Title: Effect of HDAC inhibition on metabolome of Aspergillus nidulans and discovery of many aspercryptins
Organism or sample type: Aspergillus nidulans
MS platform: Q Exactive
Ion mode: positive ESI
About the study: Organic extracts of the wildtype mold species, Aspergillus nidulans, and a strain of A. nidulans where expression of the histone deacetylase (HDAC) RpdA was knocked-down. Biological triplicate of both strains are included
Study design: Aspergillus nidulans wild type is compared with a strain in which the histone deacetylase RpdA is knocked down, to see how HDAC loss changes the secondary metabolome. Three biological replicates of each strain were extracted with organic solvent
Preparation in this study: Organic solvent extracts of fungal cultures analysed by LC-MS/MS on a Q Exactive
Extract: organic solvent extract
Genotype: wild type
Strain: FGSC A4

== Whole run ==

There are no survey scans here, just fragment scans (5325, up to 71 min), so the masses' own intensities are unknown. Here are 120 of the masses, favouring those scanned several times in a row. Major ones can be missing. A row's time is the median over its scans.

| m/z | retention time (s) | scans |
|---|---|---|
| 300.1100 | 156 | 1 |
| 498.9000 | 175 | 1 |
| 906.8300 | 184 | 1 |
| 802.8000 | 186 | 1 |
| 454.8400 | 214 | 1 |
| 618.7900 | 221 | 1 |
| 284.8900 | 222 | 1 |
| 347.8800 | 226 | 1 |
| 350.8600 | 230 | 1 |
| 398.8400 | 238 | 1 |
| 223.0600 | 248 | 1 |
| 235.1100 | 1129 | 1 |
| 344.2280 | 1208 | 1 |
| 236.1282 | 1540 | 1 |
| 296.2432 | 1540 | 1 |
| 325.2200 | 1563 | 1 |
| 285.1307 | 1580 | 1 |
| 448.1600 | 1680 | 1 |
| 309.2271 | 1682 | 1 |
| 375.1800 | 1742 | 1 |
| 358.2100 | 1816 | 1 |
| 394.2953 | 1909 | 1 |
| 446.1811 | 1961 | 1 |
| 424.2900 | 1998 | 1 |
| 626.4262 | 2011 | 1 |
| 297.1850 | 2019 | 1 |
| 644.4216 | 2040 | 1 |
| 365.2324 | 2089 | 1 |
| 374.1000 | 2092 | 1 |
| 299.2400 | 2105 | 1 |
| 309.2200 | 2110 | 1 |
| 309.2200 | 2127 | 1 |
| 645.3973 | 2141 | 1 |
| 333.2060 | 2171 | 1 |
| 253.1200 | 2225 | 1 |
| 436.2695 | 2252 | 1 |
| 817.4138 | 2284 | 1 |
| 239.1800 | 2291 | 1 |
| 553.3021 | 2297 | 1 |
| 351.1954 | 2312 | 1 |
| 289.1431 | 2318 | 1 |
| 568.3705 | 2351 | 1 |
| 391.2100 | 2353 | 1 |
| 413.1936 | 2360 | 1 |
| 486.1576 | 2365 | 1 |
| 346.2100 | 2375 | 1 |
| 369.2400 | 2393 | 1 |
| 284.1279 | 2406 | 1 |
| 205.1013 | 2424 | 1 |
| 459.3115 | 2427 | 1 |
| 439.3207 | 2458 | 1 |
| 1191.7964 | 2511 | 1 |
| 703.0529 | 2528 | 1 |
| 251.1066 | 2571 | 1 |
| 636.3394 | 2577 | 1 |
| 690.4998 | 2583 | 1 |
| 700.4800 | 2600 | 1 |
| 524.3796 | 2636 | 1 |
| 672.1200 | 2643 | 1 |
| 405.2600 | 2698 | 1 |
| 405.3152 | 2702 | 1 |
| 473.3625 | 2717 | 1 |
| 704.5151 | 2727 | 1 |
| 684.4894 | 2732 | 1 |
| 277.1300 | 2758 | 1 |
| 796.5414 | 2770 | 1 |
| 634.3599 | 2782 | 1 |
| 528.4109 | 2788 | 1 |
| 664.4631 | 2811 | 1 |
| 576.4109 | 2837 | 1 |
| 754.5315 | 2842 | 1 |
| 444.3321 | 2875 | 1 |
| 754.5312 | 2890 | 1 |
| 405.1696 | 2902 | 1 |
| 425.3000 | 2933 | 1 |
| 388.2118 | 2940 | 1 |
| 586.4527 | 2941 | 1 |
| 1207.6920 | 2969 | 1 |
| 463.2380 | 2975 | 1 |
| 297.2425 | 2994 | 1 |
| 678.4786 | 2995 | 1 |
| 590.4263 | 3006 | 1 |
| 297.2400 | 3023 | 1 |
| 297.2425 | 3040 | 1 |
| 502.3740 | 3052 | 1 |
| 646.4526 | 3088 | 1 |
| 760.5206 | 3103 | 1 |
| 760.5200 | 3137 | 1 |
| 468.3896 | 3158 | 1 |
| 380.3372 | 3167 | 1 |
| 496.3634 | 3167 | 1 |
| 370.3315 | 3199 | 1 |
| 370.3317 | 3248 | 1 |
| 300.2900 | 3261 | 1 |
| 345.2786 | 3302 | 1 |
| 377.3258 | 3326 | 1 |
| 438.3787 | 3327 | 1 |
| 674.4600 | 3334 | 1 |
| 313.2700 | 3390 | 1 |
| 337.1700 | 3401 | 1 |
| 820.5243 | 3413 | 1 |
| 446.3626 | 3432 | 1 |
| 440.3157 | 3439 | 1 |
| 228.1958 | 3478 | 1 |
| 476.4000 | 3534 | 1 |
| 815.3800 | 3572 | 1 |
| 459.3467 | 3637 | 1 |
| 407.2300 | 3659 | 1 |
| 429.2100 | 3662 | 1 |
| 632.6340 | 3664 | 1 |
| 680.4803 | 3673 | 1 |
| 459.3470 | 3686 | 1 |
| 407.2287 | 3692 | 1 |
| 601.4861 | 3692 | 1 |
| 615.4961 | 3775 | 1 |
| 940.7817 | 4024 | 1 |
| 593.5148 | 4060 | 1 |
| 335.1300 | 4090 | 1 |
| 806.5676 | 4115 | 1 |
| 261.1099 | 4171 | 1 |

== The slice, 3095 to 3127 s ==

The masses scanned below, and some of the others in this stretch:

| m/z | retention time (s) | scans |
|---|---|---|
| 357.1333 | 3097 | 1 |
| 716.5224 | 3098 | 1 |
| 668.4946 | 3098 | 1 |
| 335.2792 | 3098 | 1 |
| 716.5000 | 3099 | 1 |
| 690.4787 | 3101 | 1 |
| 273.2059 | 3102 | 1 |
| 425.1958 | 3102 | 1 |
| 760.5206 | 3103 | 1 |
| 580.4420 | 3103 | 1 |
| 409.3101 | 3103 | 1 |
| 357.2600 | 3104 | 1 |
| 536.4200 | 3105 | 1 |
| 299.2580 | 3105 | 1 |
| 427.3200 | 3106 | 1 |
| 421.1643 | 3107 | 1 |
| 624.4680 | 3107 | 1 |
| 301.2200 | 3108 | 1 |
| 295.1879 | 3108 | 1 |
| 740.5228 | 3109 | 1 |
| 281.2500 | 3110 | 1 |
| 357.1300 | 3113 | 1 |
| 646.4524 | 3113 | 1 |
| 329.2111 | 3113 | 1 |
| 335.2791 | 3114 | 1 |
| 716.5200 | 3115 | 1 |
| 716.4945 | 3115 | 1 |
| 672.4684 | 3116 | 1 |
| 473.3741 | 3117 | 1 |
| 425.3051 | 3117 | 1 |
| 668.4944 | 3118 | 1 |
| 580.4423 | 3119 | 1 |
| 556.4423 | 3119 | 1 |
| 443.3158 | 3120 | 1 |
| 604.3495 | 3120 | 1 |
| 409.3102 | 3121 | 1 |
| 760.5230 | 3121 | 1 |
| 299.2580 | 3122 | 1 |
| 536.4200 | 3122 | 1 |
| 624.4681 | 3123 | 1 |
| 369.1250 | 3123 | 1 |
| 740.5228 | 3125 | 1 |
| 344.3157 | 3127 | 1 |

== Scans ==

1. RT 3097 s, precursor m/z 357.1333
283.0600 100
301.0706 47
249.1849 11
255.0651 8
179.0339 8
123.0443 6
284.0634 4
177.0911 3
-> Likely formula C20H20O6 ([M+H]+, ion C20H21O6+). (p = 0.85).
Annotated peaks: 301.0706 C16H13O6+ (loss of C4H8) | 283.0600 C16H11O5+ (loss of C4H10O) | 255.0651 C15H11O4+ | 179.0339 C9H7O4+ | 123.0443 C7H7O2+

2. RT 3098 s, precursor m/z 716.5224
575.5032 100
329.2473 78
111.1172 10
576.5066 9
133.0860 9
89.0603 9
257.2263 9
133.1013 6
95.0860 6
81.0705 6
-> Lipid: PE 34:2 (C39H74NO8P, [M+H]+).
Annotated peaks: 575.5032 C37H67O4+ | 329.2473 C22H33O2+ | 257.2263 C19H29+ | 133.1013 C10H13+ | 111.1172 C8H15+ | 95.0860 C7H11+ | 81.0705 C6H9+

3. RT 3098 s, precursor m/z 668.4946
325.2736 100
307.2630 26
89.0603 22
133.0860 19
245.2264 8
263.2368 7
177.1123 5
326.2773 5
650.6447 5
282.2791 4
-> Likely formula C34H66O11 ([M+NH4]+, ion C34H70NO11+). (p = 0.90).
Annotated peaks: 325.2736 C20H37O3+ | 307.2630 C20H35O2+ | 282.2791 C18H36NO+ | 263.2368 C18H31O+ | 245.2264 C18H29+ | 177.1123 C8H17O4+ | 133.0860 C6H13O3+ | 89.0603 C4H9O2+

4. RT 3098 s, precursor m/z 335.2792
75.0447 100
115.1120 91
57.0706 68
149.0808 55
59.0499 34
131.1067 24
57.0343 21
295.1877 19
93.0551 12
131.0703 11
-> Likely formula C18H38O5 ([M+H]+, ion C18H39O5+). (p = 0.88).
Annotated peaks: 149.0808 C6H13O4+ | 131.1067 C7H15O2+ | 131.0703 C6H11O3+ | 115.1120 C7H15O+ | 93.0551 C3H9O3+ | 75.0447 C3H7O2+ | 59.0499 C3H7O+ | 57.0706 C4H9+ | 57.0343 C3H5O+

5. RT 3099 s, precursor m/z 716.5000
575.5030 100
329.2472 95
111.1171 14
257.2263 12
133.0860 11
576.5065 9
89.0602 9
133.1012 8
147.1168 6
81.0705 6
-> Formula candidates: C42H71NO6P+ 0.29. By mass alone: 147.1168 C11H15+, 133.1012 C10H13+, 133.0860 C6H13O3+, 111.1171 C8H15+, 89.0602 C4H9O2+, 81.0705 C6H9+.

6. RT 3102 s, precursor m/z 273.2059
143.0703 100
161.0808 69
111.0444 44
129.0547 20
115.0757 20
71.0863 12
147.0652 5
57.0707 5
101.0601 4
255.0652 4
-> Likely formula C15H28O4 ([M+H]+, ion C15H29O4+). (p = 0.98).
Annotated peaks: 161.0808 C7H13O4+ | 147.0652 C6H11O4+ | 143.0703 C7H11O3+ | 129.0547 C6H9O3+ | 115.0757 C6H11O2+ | 111.0444 C6H7O2+ | 101.0601 C5H9O2+ | 71.0863 C5H11+ | 57.0707 C4H9+

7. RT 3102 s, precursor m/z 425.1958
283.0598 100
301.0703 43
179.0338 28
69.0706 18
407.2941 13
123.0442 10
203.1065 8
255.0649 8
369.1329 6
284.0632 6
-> Likely formula C25H28O6 ([M+H]+, ion C25H29O6+).

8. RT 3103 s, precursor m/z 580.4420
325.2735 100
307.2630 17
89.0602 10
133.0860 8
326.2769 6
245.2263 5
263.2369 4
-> Likely formula C30H58O9 ([M+NH4]+, ion C30H62NO9+). Much of the strong signal is not assigned to this ion.

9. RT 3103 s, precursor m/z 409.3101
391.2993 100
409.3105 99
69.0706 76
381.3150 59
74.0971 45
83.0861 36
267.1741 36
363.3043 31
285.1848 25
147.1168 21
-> The ion is C28H41O2+. (p = 0.93).
Annotated peaks: 409.3105 precursor | 391.2993 C28H39O+ (loss of H2O) | 381.3150 C27H41O+ (loss of CO) | 363.3043 C27H39+ (loss of CH2O2) | 285.1848 C19H25O2+ | 267.1741 C19H23O+ | 147.1168 C11H15+ | 83.0861 C6H11+ | 69.0706 C5H9+

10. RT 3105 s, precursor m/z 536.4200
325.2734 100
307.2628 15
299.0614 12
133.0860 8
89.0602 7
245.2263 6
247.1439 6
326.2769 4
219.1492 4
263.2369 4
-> By mass alone: 133.0860 C6H13O3+, 89.0602 C4H9O2+.

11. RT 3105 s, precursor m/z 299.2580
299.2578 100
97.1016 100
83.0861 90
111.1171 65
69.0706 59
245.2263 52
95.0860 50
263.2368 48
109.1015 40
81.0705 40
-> The ion is C18H35O3+. (p = 1.00).
Annotated peaks: 299.2578 precursor | 263.2368 C18H31O+ (loss of 2 H2O) | 245.2263 C18H29+ (loss of 3 H2O) | 111.1171 C8H15+ | 109.1015 C8H13+ | 97.1016 C7H13+ | 95.0860 C7H11+ | 83.0861 C6H11+ | 81.0705 C6H9+ | 69.0706 C5H9+

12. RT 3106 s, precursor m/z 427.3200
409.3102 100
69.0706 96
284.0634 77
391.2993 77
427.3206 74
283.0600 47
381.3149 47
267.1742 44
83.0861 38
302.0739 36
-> Best ion formula, uncertain: C28H43O3+. (p = 0.86).
Annotated peaks: 427.3206 precursor | 409.3102 C28H41O2+ (loss of H2O) | 391.2993 C28H39O+ (loss of 2 H2O) | 381.3149 C27H41O+ (loss of CH2O2) | 267.1742 C19H23O+ | 83.0861 C6H11+ | 69.0706 C5H9+

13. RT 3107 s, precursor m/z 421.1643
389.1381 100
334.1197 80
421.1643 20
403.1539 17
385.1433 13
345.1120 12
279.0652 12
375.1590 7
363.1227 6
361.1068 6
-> Likely formula C25H24O6 ([M+H]+, ion C25H25O6+). (p = 0.98).
Annotated peaks: 421.1643 precursor | 403.1539 C25H23O5+ (loss of H2O) | 389.1381 C24H21O5+ (loss of CH4O) | 385.1433 C25H21O4+ (loss of 2 H2O) | 375.1590 C24H23O4+ (loss of CH2O2) | 363.1227 C22H19O5+ (loss of C3H6O) | 361.1068 C22H17O5+ (loss of C3H8O) | 345.1120 C22H17O4+ (loss of C3H8O2) | 334.1197 C21H18O4+• | 279.0652 C17H11O4+

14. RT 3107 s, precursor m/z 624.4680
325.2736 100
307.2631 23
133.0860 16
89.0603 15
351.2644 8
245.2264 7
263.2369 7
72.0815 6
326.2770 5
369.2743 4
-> Likely formula C32H62O10 ([M+NH4]+, ion C32H66NO10+). (p = 0.91).
Annotated peaks: 325.2736 C20H37O3+ | 307.2631 C20H35O2+ | 263.2369 C18H31O+ | 245.2264 C18H29+ | 133.0860 C6H13O3+ | 89.0603 C4H9O2+

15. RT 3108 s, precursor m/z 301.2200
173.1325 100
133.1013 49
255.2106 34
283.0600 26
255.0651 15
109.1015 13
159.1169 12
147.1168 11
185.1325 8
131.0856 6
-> By mass alone: 109.1015 C8H13+.

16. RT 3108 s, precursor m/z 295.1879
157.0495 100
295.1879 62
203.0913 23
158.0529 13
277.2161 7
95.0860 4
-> Best ion formula, uncertain: C15H28NaO4+. Another ion of the same compound would help confirm this.

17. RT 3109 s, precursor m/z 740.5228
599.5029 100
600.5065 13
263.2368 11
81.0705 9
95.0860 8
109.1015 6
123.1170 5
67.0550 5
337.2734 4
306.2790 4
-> Fragments are those of a phosphatidylethanolamine. Mass fits PE 36:4, C41H74NO8P, as [M+H]+.
Annotated peaks: 599.5029 C39H67O4+ | 337.2734 C21H37O3+ | 263.2368 C18H31O+ | 123.1170 C9H15+ | 109.1015 C8H13+ | 95.0860 C7H11+ | 81.0705 C6H9+ | 67.0550 C5H7+

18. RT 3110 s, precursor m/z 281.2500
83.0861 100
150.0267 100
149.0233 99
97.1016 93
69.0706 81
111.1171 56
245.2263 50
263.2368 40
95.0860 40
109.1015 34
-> By mass alone: 83.0861 C6H11+, 69.0706 C5H9+.

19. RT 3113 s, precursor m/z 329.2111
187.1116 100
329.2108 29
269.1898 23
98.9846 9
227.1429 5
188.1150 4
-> The ion is C21H29O3+. (p = 1.00). Class: Prenol lipids.
Annotated peaks: 329.2108 precursor | 269.1898 C19H25O+ (loss of C2H4O2) | 227.1429 C16H19O+ | 187.1116 C13H15O+

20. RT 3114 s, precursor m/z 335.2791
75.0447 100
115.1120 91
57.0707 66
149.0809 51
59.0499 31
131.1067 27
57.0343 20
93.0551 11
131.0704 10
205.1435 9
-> Likely formula C18H38O5 ([M+H]+, ion C18H39O5+). (p = 0.92).
Annotated peaks: 205.1435 C10H21O4+ | 149.0809 C6H13O4+ | 131.1067 C7H15O2+ | 131.0704 C6H11O3+ | 115.1120 C7H15O+ | 93.0551 C3H9O3+ | 75.0447 C3H7O2+ | 59.0499 C3H7O+ | 57.0707 C4H9+ | 57.0343 C3H5O+

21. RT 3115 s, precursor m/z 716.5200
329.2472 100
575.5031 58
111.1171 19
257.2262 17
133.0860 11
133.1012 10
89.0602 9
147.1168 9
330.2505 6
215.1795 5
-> [M+H]+ of PE 34:2, C39H74NO8P (rule-based lipid annotation).
Annotated peaks: 575.5031 C37H67O4+ | 329.2472 C22H33O2+ | 257.2262 C19H29+ | 215.1795 C16H23+ | 147.1168 C11H15+ | 133.1012 C10H13+ | 111.1171 C8H15+

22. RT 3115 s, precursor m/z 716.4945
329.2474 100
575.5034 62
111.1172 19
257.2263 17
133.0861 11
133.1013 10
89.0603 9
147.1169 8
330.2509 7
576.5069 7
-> Best ion formula, uncertain: C38H70NO11+. (p = 0.69).
Annotated peaks: 575.5034 C37H67O4+ | 329.2474 C22H33O2+ | 257.2263 C19H29+ | 147.1169 C11H15+ | 133.1013 C10H13+ | 111.1172 C8H15+

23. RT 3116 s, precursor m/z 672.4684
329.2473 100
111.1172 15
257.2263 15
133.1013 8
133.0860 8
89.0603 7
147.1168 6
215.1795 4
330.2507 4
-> Best ion formula, uncertain: C36H66NO10+. (p = 0.65).
Annotated peaks: 329.2473 C22H33O2+ | 257.2263 C19H29+ | 215.1795 C16H23+ | 147.1168 C11H15+ | 133.1013 C10H13+ | 111.1172 C8H15+

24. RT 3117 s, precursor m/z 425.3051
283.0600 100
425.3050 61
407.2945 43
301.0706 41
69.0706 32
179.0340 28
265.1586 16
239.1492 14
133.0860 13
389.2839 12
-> Best ion formula, uncertain: C28H41O3+.

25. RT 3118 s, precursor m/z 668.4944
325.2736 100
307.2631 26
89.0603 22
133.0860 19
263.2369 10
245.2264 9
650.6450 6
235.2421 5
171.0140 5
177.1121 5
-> Likely formula C34H66O11 ([M+NH4]+, ion C34H70NO11+). (p = 0.89).
Annotated peaks: 325.2736 C20H37O3+ | 307.2631 C20H35O2+ | 263.2369 C18H31O+ | 245.2264 C18H29+ | 235.2421 C17H31+ | 177.1121 C8H17O4+ | 133.0860 C6H13O3+ | 89.0603 C4H9O2+

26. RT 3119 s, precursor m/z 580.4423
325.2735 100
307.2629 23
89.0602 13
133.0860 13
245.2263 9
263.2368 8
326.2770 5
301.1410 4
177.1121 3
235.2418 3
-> Likely formula C30H58O9 ([M+NH4]+, ion C30H62NO9+). Much of the strong signal is not assigned to this ion.

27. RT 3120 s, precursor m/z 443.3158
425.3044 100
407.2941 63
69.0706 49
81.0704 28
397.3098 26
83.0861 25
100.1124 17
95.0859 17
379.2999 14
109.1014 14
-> Likely formula C28H42O4 ([M+H]+, ion C28H43O4+). (p = 0.73).
Annotated peaks: 407.2941 C28H39O2+ (loss of 2 H2O) | 397.3098 C27H41O2+ (loss of CH2O2) | 379.2999 C27H39O+ (loss of CH2O2 + H2O) | 109.1014 C8H13+ | 95.0859 C7H11+ | 83.0861 C6H11+ | 81.0704 C6H9+ | 69.0706 C5H9+

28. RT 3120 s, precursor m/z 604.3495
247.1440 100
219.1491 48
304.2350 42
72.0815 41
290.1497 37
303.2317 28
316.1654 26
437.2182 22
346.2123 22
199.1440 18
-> [M+H]+ of C34H45N5O5; a weak lead is Nidulanin A, C=CC(C)(C)Nc1ccccc1C(=O)CC1NC(=O)C(C(C)C)NC(=O)C(C(C)C)NC(=O)C(Cc2ccccc2)NC1=O or something close to it. (p = 0.51). Class: Carboxylic acids and derivatives.
Annotated peaks: 437.2182 C24H29N4O4+ | 346.2123 C19H28N3O3+ | 316.1654 C17H22N3O3+ | 304.2350 C13H30N5O3+ | 290.1497 C15H20N3O3+ | 247.1440 C14H19N2O2+ | 219.1491 C13H19N2O+ | 199.1440 C10H19N2O2+ | 72.0815 C4H10N+
Candidates for C34H45N5O5 [M+H]+, with the chance of each: 0.39 Nidulanin A, C=CC(C)(C)Nc1ccccc1C(=O)CC1NC(=O)C(C(C)C)NC(=O)C(C(C)C)NC(=O)C(Cc2ccccc2)NC1=O | 0.16 C=CC(C)(C)Nc1ccccc1C(=O)CC1NC(=O)C(Cc2ccccc2)NC(=O)C(C(C)C)NC(=O)C(C(C)C)NC1=O | 0.45 other

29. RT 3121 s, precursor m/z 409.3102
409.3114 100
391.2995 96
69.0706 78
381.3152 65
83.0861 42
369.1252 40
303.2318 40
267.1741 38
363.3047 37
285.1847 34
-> The ion is C28H41O2+. (p = 0.99).
Annotated peaks: 409.3114 precursor | 391.2995 C28H39O+ (loss of H2O) | 381.3152 C27H41O+ (loss of CO) | 363.3047 C27H39+ (loss of CH2O2) | 303.2318 C20H31O2+ | 285.1847 C19H25O2+ | 267.1741 C19H23O+ | 83.0861 C6H11+ | 69.0706 C5H9+

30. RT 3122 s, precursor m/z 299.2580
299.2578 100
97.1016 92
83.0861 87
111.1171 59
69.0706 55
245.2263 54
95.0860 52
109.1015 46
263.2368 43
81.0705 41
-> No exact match. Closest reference: FA 18:2 ([M+H]+ 281.2475), shifted by +18.0106 (+H2O). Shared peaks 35, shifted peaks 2. Ion formula C18H35O3+. Most simply water added: a hydrated form, or a less dehydrated ion of the same compound, position undetermined. The scaffold is a hypothesis.
Annotated peaks: 299.2578 precursor | 263.2368 C18H31O+ (loss of 2 H2O) | 245.2263 C18H29+ (loss of 3 H2O) | 111.1171 C8H15+ | 109.1015 C8H13+ | 97.1016 C7H13+ | 95.0860 C7H11+ | 83.0861 C6H11+ | 81.0705 C6H9+ | 69.0706 C5H9+

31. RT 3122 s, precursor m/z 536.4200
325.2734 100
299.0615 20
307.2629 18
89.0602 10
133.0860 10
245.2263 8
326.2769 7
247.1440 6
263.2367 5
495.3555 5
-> By mass alone: 133.0860 C6H13O3+, 89.0602 C4H9O2+.

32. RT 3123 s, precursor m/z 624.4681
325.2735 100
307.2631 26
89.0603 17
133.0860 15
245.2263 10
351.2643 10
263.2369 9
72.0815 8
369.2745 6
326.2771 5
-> Likely formula C32H62O10 ([M+NH4]+, ion C32H66NO10+). (p = 0.90).
Annotated peaks: 325.2735 C20H37O3+ | 307.2631 C20H35O2+ | 263.2369 C18H31O+ | 245.2263 C18H29+ | 133.0860 C6H13O3+ | 89.0603 C4H9O2+

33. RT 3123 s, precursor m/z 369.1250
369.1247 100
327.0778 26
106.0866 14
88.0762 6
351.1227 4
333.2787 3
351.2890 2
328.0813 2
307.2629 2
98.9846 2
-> Mass differences fit C3H6 to 327.0778. By mass alone: 106.0866 C4H12NO2+, 88.0762 C4H10NO+.

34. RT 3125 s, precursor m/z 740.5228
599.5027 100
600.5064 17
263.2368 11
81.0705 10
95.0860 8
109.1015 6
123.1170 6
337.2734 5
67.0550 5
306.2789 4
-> PE 36:4, C41H74NO8P, [M+H]+; phosphatidylethanolamine by its class-specific fragments.
Annotated peaks: 337.2734 C21H37O3+ | 306.2789 C20H36NO+ | 263.2368 C18H31O+ | 123.1170 C9H15+ | 109.1015 C8H13+ | 95.0860 C7H11+ | 81.0705 C6H9+ | 67.0550 C5H7+

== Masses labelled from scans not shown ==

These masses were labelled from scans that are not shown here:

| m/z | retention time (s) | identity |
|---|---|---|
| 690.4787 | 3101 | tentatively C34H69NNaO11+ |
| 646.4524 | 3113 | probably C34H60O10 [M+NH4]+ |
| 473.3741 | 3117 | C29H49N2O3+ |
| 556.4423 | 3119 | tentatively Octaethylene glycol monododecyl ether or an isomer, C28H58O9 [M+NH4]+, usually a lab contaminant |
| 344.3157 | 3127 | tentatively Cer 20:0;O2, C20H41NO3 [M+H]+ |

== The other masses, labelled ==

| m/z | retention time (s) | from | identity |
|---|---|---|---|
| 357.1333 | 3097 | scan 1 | probably C20H20O6 [M+H]+ |
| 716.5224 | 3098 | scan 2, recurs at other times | PE 34:2, C39H74NO8P [M+H]+ (perhaps background, or a peak's tail) |
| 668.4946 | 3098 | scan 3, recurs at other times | probably C34H66O11 [M+NH4]+ (perhaps background, or a peak's tail) |
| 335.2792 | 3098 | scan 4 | probably C18H38O5 [M+H]+ |
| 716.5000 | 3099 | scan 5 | unknown |
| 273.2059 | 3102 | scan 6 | probably C15H28O4 [M+H]+ |
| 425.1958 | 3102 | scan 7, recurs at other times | probably C25H28O6 [M+H]+ (perhaps background, or a peak's tail) |
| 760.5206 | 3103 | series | likely an ethoxylated polymer, in a series 44.026 Da apart in neutral mass |
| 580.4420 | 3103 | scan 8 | probably C30H58O9 [M+NH4]+ (the spectrum may be mixed) |
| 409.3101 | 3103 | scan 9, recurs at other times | C28H41O2+ (perhaps background, or a peak's tail) |
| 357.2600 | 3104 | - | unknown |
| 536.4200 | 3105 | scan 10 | unknown |
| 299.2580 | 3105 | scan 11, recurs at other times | C18H35O3+ (perhaps background, or a peak's tail) |
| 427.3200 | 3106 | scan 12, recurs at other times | tentatively C28H43O3+ (perhaps background, or a peak's tail) |
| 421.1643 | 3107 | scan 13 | probably C25H24O6 [M+H]+ |
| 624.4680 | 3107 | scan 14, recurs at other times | probably C32H62O10 [M+NH4]+ (perhaps background, or a peak's tail) |
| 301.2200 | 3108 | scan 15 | unknown |
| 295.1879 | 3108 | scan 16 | tentatively C15H28NaO4+ |
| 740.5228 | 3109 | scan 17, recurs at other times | PE 36:4, C41H74NO8P [M+H]+ (perhaps background, or a peak's tail) |
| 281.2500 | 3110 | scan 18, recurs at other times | unknown (perhaps background, or a peak's tail) |
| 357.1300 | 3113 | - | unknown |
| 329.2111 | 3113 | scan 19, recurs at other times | C21H29O3+ (perhaps background, or a peak's tail) |
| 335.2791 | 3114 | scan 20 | probably C18H38O5 [M+H]+ |
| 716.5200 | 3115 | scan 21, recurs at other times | PE 34:2, C39H74NO8P [M+H]+ (perhaps background, or a peak's tail) |
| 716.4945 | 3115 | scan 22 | tentatively C38H70NO11+, in a PEG-type series, so probably a contaminant |
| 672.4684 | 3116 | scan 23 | tentatively C36H66NO10+, in a PEG-type series, so probably a contaminant |
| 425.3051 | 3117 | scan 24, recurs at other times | tentatively C28H41O3+ (perhaps background, or a peak's tail) |
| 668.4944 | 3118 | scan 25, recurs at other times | probably C34H66O11 [M+NH4]+ (perhaps background, or a peak's tail) |
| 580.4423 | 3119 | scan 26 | probably C30H58O9 [M+NH4]+ (the spectrum may be mixed) |
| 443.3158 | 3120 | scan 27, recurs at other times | probably C28H42O4 [M+H]+ (perhaps background, or a peak's tail) |
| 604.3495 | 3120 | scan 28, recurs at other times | tentatively Nidulanin A or an isomer, C34H45N5O5 [M+H]+ (perhaps background, or a peak's tail) |
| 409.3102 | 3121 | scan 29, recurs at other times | C28H41O2+ (perhaps background, or a peak's tail) |
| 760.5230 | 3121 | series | likely an ethoxylated polymer, in a series 44.026 Da apart in neutral mass |
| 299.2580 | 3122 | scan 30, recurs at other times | C18H35O3+ (perhaps background, or a peak's tail) |
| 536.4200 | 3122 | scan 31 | unknown |
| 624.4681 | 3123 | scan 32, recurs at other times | probably C32H62O10 [M+NH4]+ (perhaps background, or a peak's tail) |
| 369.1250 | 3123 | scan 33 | unknown |
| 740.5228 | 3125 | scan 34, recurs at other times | PE 36:4, C41H74NO8P [M+H]+ (perhaps background, or a peak's tail) |